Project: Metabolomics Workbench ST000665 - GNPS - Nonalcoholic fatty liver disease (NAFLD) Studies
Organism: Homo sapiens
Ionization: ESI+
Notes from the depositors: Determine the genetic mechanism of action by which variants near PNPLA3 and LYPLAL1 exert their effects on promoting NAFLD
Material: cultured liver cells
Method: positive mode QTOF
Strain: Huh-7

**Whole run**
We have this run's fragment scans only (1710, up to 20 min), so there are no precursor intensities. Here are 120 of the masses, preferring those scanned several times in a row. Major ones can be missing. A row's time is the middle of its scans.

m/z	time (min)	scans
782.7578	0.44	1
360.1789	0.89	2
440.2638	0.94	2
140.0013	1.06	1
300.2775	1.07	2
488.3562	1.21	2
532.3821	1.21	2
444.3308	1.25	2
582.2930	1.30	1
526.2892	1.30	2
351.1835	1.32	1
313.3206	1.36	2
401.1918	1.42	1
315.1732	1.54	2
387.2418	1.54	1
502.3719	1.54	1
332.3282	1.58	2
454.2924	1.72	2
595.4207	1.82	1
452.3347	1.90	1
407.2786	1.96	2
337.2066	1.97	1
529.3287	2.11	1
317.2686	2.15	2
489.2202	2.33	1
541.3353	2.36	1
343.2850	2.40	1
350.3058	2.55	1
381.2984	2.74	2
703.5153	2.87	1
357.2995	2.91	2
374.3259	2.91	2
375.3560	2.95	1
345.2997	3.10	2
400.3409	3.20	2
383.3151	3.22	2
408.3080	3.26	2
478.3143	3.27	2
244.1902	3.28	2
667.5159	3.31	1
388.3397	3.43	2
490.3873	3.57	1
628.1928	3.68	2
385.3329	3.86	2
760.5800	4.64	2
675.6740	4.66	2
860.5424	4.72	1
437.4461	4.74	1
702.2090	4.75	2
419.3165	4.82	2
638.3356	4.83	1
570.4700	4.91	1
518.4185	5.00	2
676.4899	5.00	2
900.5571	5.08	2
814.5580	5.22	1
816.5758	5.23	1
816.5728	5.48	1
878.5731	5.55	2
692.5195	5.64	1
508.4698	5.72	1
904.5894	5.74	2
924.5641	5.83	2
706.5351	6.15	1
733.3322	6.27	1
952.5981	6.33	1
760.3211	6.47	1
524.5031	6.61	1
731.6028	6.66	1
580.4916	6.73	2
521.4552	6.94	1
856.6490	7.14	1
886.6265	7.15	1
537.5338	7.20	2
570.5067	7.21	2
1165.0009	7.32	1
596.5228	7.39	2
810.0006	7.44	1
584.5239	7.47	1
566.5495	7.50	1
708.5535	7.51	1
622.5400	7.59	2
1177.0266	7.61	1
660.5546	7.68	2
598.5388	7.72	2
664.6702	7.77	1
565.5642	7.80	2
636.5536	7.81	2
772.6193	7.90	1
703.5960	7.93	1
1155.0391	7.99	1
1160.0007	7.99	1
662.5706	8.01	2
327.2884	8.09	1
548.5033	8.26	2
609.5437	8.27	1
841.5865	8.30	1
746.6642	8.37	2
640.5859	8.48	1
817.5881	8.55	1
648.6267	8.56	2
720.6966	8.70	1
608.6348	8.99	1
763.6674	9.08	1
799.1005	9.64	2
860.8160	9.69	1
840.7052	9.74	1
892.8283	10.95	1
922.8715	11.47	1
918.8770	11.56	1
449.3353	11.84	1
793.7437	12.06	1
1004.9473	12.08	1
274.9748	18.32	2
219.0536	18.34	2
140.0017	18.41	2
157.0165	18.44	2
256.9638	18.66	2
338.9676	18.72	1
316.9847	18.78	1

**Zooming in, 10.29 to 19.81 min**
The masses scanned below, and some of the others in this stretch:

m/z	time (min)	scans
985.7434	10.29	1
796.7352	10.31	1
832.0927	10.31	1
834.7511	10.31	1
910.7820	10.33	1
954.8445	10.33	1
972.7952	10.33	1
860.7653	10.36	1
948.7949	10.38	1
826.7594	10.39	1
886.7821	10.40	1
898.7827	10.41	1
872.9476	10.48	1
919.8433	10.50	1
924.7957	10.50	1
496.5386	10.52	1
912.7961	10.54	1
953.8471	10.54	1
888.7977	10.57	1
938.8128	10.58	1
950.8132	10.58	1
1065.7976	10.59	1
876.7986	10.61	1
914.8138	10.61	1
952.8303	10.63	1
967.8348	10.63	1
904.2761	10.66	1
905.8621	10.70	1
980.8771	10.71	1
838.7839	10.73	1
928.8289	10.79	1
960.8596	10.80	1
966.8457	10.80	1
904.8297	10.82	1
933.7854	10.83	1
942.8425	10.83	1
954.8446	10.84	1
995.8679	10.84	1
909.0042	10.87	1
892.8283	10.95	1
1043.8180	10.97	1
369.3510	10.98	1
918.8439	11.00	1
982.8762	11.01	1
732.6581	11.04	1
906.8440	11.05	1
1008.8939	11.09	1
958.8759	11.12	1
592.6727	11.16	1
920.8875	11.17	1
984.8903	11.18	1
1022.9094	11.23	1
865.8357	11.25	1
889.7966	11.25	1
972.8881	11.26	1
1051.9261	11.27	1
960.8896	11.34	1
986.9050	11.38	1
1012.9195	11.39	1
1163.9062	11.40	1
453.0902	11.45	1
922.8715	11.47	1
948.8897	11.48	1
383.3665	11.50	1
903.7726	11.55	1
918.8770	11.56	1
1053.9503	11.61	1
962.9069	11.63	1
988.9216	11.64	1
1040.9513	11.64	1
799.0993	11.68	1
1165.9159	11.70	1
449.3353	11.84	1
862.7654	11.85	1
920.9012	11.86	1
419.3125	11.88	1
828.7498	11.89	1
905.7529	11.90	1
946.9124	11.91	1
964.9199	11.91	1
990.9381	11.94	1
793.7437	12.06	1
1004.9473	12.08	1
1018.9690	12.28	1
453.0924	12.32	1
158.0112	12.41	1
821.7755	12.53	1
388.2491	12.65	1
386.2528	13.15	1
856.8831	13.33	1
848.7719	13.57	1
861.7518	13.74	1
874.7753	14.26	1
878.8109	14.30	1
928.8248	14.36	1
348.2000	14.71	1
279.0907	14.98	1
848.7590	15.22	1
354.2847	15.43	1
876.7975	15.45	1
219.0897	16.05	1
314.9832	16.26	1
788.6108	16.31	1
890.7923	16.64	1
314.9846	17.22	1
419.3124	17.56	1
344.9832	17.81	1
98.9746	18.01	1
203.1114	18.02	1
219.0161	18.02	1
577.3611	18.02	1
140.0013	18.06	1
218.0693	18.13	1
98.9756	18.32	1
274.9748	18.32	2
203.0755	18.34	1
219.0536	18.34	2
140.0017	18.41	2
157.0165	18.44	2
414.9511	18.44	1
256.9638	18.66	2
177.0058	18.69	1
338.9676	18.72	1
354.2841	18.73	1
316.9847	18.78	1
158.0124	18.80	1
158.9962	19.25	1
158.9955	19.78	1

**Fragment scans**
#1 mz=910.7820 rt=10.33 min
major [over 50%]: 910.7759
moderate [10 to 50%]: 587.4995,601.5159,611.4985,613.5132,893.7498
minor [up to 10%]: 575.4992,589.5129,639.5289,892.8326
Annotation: The ion is best explained as C58H104NO6+.
Peak formulas, by exact mass:
575.4992 C37H67O4+
587.4995 C38H67O4+
601.5159 C39H69O4+
910.7759 C58H104NO6+ (precursor)

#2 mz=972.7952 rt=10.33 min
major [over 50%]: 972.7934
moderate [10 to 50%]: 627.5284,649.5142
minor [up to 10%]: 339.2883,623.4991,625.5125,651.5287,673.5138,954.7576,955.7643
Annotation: The ion is C63H106NO6+.

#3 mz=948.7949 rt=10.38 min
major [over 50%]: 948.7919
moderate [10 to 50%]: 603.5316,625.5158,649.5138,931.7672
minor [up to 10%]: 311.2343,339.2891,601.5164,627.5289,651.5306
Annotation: Level 4: C61H106NO6+.
Peak formulas, by exact mass:
339.2891 C21H39O3+
603.5316 C39H71O4+
625.5158 C41H69O4+
948.7919 C61H106NO6+ (precursor)

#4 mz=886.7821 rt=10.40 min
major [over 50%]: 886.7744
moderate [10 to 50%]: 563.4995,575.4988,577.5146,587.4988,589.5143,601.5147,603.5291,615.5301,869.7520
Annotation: Formula only (level 4): ion C56H104NO6+; adduct uncertain.
Peak formulas, by exact mass:
563.4995 C36H67O4+
577.5146 C37H69O4+
587.4988 C38H67O4+
601.5147 C39H69O4+
615.5301 C40H71O4+

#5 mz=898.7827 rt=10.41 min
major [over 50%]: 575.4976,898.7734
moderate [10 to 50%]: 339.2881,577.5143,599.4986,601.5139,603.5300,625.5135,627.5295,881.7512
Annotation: The ion is best explained as C57H104NO6+.
Peak formulas, by exact mass:
339.2881 C21H39O3+

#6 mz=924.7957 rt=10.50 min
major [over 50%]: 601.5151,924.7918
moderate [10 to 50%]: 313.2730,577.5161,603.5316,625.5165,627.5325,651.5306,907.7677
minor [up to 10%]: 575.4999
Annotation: The ion is best explained as C59H106NO6+.
Peak formulas, by exact mass:
313.2730 C19H37O3+
575.4999 C37H67O4+
577.5161 C37H69O4+
601.5151 C39H69O4+
603.5316 C39H71O4+
625.5165 C41H69O4+
627.5325 C41H71O4+
651.5306 C43H71O4+
924.7918 C59H106NO6+ (precursor)

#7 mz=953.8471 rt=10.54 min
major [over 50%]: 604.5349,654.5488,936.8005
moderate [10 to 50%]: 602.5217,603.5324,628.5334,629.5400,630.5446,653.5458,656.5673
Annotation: Tentative composition C62H113O6+.

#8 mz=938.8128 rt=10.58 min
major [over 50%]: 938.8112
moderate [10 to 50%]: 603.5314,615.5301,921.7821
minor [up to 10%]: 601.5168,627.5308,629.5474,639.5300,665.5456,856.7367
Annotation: The ion is C60H108NO6+. (p = 0.99). Class: Glycerolipids.
Peak formulas, by exact mass:
601.5168 C39H69O4+
603.5314 C39H71O4+
615.5301 C40H71O4+
627.5308 C41H71O4+
629.5474 C41H73O4+
639.5300 C42H71O4+
665.5456 C44H73O4+
856.7367 C54H98NO6+ (loss of C6H10)
938.8112 C60H108NO6+ (precursor)

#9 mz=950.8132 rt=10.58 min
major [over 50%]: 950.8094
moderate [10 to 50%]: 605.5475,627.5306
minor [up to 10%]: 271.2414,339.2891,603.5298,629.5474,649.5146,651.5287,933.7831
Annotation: The ion is C61H108NO6+. (p = 1.00). Class: Glycerolipids.
Peak formulas, by exact mass:
271.2414 C20H31+
339.2891 C21H39O3+
605.5475 C39H73O4+
627.5306 C41H71O4+
629.5474 C41H73O4+
649.5146 C43H69O4+
950.8094 C61H108NO6+ (precursor)

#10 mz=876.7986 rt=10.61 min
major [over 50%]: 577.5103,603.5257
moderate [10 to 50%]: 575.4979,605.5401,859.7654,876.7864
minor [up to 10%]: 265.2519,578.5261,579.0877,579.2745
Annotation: The ion is C55H106NO6+. (p = 0.99).
Peak formulas, by exact mass:
265.2519 C18H33O+
577.5103 C36H67NO4+•
603.5257 C38H69NO4+•
605.5401 C38H71NO4+•

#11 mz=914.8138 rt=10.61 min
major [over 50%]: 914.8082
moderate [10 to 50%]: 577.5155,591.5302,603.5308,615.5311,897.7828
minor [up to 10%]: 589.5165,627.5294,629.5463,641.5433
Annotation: Precursor ion composition C58H108NO6+; no structure assigned.
Peak formulas, by exact mass:
577.5155 C37H69O4+
589.5165 C38H69O4+
591.5302 C38H71O4+
603.5308 C39H71O4+
615.5311 C40H71O4+
629.5463 C41H73O4+
914.8082 C58H108NO6+ (precursor)

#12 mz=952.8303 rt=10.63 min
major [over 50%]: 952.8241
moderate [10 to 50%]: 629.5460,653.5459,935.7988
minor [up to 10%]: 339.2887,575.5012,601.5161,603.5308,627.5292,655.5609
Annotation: Precursor ion composition C61H110NO6+; no structure assigned.
Peak formulas, by exact mass:
339.2887 C21H39O3+
575.5012 C37H67O4+
601.5161 C39H69O4+
603.5308 C39H71O4+
629.5460 C41H73O4+
653.5459 C43H73O4+
655.5609 C43H75O4+
952.8241 C61H110NO6+ (precursor)

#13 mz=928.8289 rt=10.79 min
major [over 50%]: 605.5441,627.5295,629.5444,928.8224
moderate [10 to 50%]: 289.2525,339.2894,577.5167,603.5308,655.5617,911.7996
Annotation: [M+NH4]+ of TG 56:4, C59H106O6 (rule-based lipid annotation).
Peak formulas, by exact mass:
289.2525 C20H33O+
339.2894 C21H39O3+
577.5167 C37H69O4+
603.5308 C39H71O4+
655.5617 C43H75O4+
911.7996 C59H107O6+ (loss of NH3)
928.8224 C59H110NO6+ (precursor)

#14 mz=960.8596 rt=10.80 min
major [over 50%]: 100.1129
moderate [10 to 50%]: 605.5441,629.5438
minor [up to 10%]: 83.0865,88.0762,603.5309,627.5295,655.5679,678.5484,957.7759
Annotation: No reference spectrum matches. No confident formula. By mass alone: 100.1129 C6H14N+, 88.0762 C4H10NO+, 83.0865 C6H11+.

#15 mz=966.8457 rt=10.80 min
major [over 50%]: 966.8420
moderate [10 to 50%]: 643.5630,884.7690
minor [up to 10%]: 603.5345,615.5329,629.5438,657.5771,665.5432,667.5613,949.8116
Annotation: The ion is C62H112NO6+. (p = 0.97).
Peak formulas, by exact mass:
603.5345 C39H71O4+
615.5329 C40H71O4+
643.5630 C42H75O4+
657.5771 C43H77O4+
667.5613 C44H75O4+
884.7690 C56H102NO6+ (loss of C6H10)
966.8420 C62H112NO6+ (precursor)

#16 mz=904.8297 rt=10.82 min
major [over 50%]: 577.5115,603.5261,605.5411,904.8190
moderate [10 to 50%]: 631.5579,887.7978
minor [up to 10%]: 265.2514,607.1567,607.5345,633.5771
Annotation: The ion is C57H110NO6+. (p = 1.00). Class: Glycerolipids.
Peak formulas, by exact mass:
265.2514 C18H33O+
603.5261 C38H69NO4+•
605.5411 C38H71NO4+•
631.5579 C40H73NO4+•
633.5771 C41H77O4+

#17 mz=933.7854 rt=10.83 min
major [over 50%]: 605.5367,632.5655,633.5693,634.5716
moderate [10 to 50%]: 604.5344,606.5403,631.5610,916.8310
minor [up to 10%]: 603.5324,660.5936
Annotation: Elutes with scan 13, and together they fit one molecule, C59H106O6, as [M+NH4]+ there and [M+Na]+ here. The ion is then C59H106NaO6+.

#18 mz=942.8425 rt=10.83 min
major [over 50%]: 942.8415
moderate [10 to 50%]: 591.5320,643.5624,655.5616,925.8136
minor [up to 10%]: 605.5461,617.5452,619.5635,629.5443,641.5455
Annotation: The ion is C60H112NO6+. (p = 0.98).
Peak formulas, by exact mass:
591.5320 C38H71O4+
605.5461 C39H73O4+
619.5635 C40H75O4+
641.5455 C42H73O4+
643.5624 C42H75O4+
655.5616 C43H75O4+
942.8415 C60H112NO6+ (precursor)

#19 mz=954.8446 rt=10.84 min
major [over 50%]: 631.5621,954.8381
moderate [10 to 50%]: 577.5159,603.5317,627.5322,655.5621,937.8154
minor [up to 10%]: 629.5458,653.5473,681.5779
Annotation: Level 3: TG 58:5 | C61H108O6 | [M+NH4]+.
Peak formulas, by exact mass:
577.5159 C37H69O4+
603.5317 C39H71O4+
627.5322 C41H71O4+
629.5458 C41H73O4+
631.5621 C41H75O4+
653.5473 C43H73O4+
655.5621 C43H75O4+
681.5779 C45H77O4+
937.8154 C61H109O6+ (loss of NH3)
954.8381 C61H112NO6+ (precursor)

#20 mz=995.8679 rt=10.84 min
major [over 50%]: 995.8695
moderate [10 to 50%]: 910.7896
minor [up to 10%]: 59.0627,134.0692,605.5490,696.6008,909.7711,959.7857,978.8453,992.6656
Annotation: The ion is C63H115N2O6+. This ion alone may not settle the call. (p = 0.91).
Peak formulas, by exact mass:
910.7896 C58H104NO6+ (loss of C5H11N)
978.8453 C63H112NO6+ (loss of NH3)
995.8695 C63H115N2O6+ (precursor)

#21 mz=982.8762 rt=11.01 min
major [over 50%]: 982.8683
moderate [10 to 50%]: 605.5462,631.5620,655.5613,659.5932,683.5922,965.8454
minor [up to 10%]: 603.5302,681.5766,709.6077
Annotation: Precursor ion composition C63H116NO6+; no structure assigned.
Peak formulas, by exact mass:
603.5302 C39H71O4+
605.5462 C39H73O4+
631.5620 C41H75O4+
655.5613 C43H75O4+
659.5932 C43H79O4+
681.5766 C45H77O4+
683.5922 C45H79O4+
709.6077 C47H81O4+
982.8683 C63H116NO6+ (precursor)

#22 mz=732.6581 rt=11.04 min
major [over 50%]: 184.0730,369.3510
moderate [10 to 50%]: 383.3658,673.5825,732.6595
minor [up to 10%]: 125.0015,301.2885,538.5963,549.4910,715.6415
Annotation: Formula only (level 4): ion C50H86NO2+; adduct uncertain.
Peak formulas, by exact mass:
301.2885 C22H37+
369.3510 C27H45+
383.3658 C28H47+
715.6415 C50H83O2+ (loss of NH3)
732.6595 C50H86NO2+ (precursor)

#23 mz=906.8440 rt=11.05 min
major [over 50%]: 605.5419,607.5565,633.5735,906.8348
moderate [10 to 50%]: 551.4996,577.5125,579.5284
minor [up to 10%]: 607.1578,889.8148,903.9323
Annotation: Precursor ion composition C57H112NO6+; no structure assigned.
Peak formulas, by exact mass:
551.4996 C35H67O4+
605.5419 C38H71NO4+•
633.5735 C40H75NO4+•

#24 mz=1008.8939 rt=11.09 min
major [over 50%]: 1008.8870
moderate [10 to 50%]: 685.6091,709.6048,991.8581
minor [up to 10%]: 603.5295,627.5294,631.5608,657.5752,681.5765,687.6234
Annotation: The ion is C65H118NO6+. (p = 0.96).
Peak formulas, by exact mass:
681.5765 C45H77O4+
685.6091 C45H81O4+
687.6234 C45H83O4+
709.6048 C46H79NO4+•
1008.8870 C65H118NO6+ (precursor)

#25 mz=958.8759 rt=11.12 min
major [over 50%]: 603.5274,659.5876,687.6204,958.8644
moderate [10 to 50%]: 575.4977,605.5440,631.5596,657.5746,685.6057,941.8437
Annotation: Formula only (level 4): ion C61H116NO6+; adduct uncertain.
Peak formulas, by exact mass:
659.5876 C42H77NO4+•
687.6204 C44H81NO4+•

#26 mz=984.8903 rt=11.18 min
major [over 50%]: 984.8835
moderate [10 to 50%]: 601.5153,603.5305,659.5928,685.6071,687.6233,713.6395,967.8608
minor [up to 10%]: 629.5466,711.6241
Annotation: The ion is best explained as C63H118NO6+.
Peak formulas, by exact mass:
601.5153 C39H69O4+
603.5305 C39H71O4+
629.5466 C41H73O4+
659.5928 C43H79O4+
687.6233 C45H83O4+
711.6241 C47H83O4+
713.6395 C47H85O4+
984.8835 C63H118NO6+ (precursor)

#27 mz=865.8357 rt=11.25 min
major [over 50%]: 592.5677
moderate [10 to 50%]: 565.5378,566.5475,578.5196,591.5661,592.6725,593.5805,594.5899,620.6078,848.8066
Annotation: Tentative composition C55H110NO5+. What was isolated is the M+1 isotope of that ion. (p = 0.58)

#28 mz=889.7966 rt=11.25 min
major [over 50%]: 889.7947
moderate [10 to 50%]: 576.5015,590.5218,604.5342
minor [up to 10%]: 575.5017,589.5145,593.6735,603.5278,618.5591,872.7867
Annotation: Tentative composition C55H105N2O6+. This ion alone may not settle the call. (p = 0.77).
Peak formulas, by exact mass:
576.5015 C36H66NO4+
593.6735 C40H85N2+
603.5278 C34H71N2O6+
604.5342 C38H70NO4+
618.5591 C40H74O4+•
889.7947 C55H105N2O6+ (precursor)

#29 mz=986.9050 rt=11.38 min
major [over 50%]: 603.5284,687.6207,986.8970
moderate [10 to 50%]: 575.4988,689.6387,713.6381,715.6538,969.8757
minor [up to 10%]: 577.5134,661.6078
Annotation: The ion is best explained as C63H120NO6+.
Peak formulas, by exact mass:
687.6207 C44H81NO4+•

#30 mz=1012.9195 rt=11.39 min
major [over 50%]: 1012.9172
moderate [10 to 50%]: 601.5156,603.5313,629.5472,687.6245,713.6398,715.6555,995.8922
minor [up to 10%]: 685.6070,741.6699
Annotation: The ion is best explained as C65H122NO6+.
Peak formulas, by exact mass:
601.5156 C39H69O4+
603.5313 C39H71O4+
629.5472 C41H73O4+
687.6245 C45H83O4+
713.6398 C47H85O4+
715.6555 C47H87O4+
741.6699 C49H89O4+
1012.9172 C65H122NO6+ (precursor)

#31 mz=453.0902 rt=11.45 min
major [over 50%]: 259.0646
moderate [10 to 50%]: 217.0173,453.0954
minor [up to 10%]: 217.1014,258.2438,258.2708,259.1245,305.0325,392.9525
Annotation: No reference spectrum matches. Ranked ion formulas (unconfirmed): C18H23NaO10P+, score 0.25.

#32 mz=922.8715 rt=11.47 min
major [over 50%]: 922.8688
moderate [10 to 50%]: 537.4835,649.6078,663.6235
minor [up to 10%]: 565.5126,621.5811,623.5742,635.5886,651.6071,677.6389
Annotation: The ion is best explained as C58H116NO6+.
Peak formulas, by exact mass:
621.5811 C40H77O4+
663.6235 C43H83O4+
922.8688 C58H116NO6+ (precursor)

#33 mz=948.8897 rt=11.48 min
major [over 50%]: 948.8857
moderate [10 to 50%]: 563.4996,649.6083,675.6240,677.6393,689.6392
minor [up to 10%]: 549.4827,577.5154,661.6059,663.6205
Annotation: Precursor ion composition C60H118NO6+; no structure assigned.
Peak formulas, by exact mass:
563.4996 C36H67O4+
577.5154 C37H69O4+
649.6083 C42H81O4+
675.6240 C44H83O4+
677.6393 C44H85O4+
689.6392 C45H85O4+
948.8857 C60H118NO6+ (precursor)

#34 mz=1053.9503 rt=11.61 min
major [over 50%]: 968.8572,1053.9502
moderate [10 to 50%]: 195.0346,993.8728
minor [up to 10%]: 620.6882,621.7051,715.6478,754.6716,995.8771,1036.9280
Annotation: Tentative composition C67H125N2O6+. This ion alone may not settle the call. (p = 0.76).
Peak formulas, by exact mass:
621.7051 C42H89N2+
754.6716 C49H88NO4+
968.8572 C62H114NO6+ (loss of C5H11N)
993.8728 C64H115NO6+•
995.8771 C63H115N2O6+ (loss of C4H10)
1036.9280 C67H122NO6+ (loss of NH3)
1053.9502 C67H125N2O6+ (precursor)

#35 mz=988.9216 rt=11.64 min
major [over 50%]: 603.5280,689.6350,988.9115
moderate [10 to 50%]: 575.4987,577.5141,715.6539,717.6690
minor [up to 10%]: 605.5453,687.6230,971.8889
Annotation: The ion is C63H122NO6+. A better scan would help confirm this.

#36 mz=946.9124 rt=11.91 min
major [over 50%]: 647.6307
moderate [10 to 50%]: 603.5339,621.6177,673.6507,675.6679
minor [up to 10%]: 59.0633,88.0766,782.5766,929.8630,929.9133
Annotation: Tentative composition C61H120NO5+.
Peak formulas, by exact mass:
621.6177 C41H81O3+
647.6307 C43H83O3+
673.6507 C45H85O3+
675.6679 C45H87O3+

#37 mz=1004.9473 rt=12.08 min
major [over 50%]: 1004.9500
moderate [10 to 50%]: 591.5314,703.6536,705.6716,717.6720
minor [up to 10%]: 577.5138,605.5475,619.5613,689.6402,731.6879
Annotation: Tentative composition C64H126NO6+.
Peak formulas, by exact mass:
591.5314 C38H71O4+
605.5475 C39H73O4+
619.5613 C40H75O4+
689.6402 C45H85O4+
705.6716 C46H89O4+
717.6720 C47H89O4+
731.6879 C48H91O4+
1004.9500 C64H126NO6+ (precursor)

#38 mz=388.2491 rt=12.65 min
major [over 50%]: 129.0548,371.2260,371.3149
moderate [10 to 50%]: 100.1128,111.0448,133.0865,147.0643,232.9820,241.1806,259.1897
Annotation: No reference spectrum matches. No confident formula. By mass alone: 133.0865 C6H13O3+, 111.0448 C6H7O2+, 100.1128 C6H14N+. Possible markers: 133.0865 (polyethylene glycol unit).

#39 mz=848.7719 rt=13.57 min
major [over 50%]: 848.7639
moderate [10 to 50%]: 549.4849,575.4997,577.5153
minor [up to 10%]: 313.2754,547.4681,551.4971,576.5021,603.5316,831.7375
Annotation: Tentative composition C53H102NO6+.
Peak formulas, by exact mass:
549.4849 C35H65O4+
575.4997 C37H67O4+
577.5153 C37H69O4+
603.5316 C39H71O4+
831.7375 C53H99O6+ (loss of NH3)
848.7639 C53H102NO6+ (precursor)

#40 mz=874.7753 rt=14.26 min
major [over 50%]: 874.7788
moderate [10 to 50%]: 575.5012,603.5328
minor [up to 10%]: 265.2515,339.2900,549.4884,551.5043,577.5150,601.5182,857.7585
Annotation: Ion C55H104NO6+, likely [M+NH4]+ of C55H100O6; structure open. (p = 0.99). Class: Glycerolipids.
Peak formulas, by exact mass:
575.5012 C37H67O4+
577.5150 C37H69O4+
601.5182 C39H69O4+
603.5328 C39H71O4+
857.7585 C55H101O6+ (loss of NH3)
874.7788 C55H104NO6+ (precursor)

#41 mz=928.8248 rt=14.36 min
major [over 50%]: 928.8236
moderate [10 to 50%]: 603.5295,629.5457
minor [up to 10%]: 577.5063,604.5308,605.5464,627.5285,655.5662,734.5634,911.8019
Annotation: Level 3: TG 56:4 | C59H106O6 | [M+NH4]+.
Peak formulas, by exact mass:
605.5464 C39H73O4+
629.5457 C41H73O4+
655.5662 C43H75O4+
911.8019 C59H107O6+ (loss of NH3)
928.8236 C59H110NO6+ (precursor)

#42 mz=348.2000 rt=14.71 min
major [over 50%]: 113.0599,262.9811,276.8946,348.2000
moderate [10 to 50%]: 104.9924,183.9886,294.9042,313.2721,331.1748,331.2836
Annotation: [M+NH4]+ of C16H26O7; a weak lead is Tetraethylene glycol dimethacrylate, C=C(C)C(=O)OCCOCCOCCOCCOC(=O)C(=C)C or something close to it.

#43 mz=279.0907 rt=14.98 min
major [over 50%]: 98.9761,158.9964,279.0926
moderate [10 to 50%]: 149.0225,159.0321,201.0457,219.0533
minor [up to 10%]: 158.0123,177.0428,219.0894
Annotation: Likely metal adduct ion. (p = 0.56)

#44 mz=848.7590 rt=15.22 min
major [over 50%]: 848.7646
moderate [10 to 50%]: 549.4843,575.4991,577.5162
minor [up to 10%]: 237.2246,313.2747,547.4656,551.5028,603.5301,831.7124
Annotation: Tentative composition C53H102NO6+.
Peak formulas, by exact mass:
549.4843 C35H65O4+
551.5028 C35H67O4+
575.4991 C37H67O4+
577.5162 C37H69O4+
603.5301 C39H71O4+
848.7646 C53H102NO6+ (precursor)

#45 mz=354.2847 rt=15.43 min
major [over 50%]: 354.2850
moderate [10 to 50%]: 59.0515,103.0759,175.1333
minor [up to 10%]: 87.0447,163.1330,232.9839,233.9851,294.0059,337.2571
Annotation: Ion C17H40NO6+, likely [M+NH4]+ of C17H36O6; structure open. (p = 0.82). Class: Organooxygen compounds.
Peak formulas, by exact mass:
87.0447 C4H7O2+
103.0759 C5H11O2+
163.1330 C8H19O3+ (loss of C9H21NO3)
175.1333 C9H19O3+
337.2571 C17H37O6+ (loss of NH3)
354.2850 C17H40NO6+ (precursor)
Ranked candidates for C17H36O6 [M+NH4]+:
CCCCOCCOCCOCOCCOCCOCCCC: 0.36
none of these: 0.64

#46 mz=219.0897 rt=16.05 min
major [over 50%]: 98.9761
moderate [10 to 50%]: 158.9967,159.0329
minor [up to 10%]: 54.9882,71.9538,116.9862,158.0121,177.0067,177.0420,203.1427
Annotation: Likely metal adduct ion. (p = 0.71)

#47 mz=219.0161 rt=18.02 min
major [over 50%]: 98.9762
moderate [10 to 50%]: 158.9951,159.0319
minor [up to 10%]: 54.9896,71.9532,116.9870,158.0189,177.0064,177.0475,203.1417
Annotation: Likely metal adduct ion. (p = 0.66)

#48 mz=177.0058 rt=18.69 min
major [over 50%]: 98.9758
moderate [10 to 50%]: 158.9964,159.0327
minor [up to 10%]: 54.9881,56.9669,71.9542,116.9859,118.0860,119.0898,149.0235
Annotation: Likely metal adduct ion. (p = 0.59)

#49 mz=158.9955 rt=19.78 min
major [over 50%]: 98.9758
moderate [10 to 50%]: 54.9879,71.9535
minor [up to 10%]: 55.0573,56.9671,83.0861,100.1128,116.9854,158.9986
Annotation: Likely inorganic or metal-containing ion. (p = 0.80)

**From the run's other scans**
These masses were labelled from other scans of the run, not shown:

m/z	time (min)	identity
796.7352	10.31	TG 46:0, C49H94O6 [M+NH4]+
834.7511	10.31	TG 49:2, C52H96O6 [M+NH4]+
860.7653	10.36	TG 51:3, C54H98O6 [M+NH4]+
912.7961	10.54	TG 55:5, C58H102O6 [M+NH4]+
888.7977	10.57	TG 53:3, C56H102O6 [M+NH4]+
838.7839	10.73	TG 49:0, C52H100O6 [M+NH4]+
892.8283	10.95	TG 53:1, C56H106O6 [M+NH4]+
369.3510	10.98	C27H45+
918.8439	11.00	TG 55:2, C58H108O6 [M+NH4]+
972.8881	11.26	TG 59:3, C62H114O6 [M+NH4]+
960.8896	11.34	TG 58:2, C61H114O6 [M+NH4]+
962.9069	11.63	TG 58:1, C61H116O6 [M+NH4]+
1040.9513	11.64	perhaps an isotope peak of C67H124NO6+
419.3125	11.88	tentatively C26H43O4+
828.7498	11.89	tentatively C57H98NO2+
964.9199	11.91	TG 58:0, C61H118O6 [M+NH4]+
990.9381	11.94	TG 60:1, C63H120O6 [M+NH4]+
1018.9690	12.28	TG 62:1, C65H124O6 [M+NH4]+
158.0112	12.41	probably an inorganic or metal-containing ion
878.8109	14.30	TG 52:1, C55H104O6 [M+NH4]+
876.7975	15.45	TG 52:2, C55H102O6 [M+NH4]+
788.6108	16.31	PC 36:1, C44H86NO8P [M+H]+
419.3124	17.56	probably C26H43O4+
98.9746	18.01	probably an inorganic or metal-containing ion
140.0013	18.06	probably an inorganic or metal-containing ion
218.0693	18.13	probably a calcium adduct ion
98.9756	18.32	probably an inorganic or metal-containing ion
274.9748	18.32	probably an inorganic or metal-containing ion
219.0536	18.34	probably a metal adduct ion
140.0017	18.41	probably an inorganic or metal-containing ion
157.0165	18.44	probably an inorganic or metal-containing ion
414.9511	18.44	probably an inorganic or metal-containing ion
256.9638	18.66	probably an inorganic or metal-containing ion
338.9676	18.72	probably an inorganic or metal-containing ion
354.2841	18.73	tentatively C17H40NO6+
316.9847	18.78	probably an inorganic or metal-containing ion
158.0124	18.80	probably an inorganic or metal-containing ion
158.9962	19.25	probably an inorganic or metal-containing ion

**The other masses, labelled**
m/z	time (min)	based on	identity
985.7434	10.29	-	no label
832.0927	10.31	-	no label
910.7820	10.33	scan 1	C58H104NO6+
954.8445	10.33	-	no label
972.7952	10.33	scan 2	probably C63H106NO6+
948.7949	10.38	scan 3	C61H106NO6+
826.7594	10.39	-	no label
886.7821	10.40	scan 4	C56H104NO6+
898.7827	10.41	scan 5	C57H104NO6+
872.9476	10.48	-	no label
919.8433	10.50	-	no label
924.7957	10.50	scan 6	C59H106NO6+
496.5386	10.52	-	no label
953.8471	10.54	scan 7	tentatively C62H113O6+
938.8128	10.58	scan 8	C60H108NO6+
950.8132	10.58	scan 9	C61H108NO6+
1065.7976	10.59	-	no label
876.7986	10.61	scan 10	C55H106NO6+
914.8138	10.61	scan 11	C58H108NO6+
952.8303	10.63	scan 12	C61H110NO6+
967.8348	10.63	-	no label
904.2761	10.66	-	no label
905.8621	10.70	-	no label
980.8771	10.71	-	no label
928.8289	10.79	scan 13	TG 56:4, C59H106O6 [M+NH4]+
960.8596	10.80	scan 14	no label
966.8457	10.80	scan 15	C62H112NO6+
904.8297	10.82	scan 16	C57H110NO6+
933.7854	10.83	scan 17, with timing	probably [M+Na]+ of the molecule that gives 928.8289 (TG 56:4)
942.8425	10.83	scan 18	C60H112NO6+
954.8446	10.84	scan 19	TG 58:5, C61H108O6 [M+NH4]+
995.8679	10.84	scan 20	probably C63H115N2O6+
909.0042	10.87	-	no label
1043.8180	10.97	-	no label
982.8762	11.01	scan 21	C63H116NO6+
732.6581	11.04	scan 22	C50H86NO2+
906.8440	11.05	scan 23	C57H112NO6+
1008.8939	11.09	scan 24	C65H118NO6+
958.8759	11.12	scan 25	C61H116NO6+
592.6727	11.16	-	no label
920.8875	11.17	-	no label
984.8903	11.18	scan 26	C63H118NO6+
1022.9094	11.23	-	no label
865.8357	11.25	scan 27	perhaps an isotope peak of C55H110NO5+
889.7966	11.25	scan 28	tentatively C55H105N2O6+
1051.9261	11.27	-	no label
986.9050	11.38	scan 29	C63H120NO6+
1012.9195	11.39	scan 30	C65H122NO6+
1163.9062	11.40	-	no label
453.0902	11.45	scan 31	no label
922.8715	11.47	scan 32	C58H116NO6+
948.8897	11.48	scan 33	C60H118NO6+
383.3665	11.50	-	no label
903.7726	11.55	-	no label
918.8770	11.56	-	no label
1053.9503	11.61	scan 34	tentatively C67H125N2O6+
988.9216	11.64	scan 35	probably C63H122NO6+
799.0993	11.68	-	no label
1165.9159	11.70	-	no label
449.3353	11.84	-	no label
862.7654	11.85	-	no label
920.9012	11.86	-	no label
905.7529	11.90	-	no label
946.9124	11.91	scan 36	tentatively C61H120NO5+
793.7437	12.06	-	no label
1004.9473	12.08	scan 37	tentatively C64H126NO6+
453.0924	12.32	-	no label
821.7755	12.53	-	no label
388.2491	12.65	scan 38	no label
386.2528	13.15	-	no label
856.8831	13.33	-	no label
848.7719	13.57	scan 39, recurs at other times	tentatively C53H102NO6+ (perhaps background, or a peak's tail)
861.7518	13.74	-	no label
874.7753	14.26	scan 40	probably C55H100O6 [M+NH4]+
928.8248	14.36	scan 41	TG 56:4, C59H106O6 [M+NH4]+
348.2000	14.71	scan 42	tentatively Tetraethylene glycol dimethacrylate or an isomer, C16H26O7 [M+NH4]+, usually a lab contaminant
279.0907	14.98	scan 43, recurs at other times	probably a metal adduct ion (perhaps background, or a peak's tail)
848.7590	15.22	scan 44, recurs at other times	tentatively C53H102NO6+ (perhaps background, or a peak's tail)
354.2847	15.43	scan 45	probably C17H36O6 [M+NH4]+
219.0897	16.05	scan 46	probably a metal adduct ion
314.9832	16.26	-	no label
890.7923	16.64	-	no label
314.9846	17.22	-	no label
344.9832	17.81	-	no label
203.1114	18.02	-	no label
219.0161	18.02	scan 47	probably a metal adduct ion
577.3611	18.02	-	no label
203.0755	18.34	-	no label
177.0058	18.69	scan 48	probably a metal adduct ion
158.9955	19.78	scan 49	probably an inorganic or metal-containing ion

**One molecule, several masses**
- At 10.79 min, 2 masses probably come from one molecule, TG 56:4 (C59H106O6): 928.8289 [M+NH4]+ and 933.7854 [M+Na]+.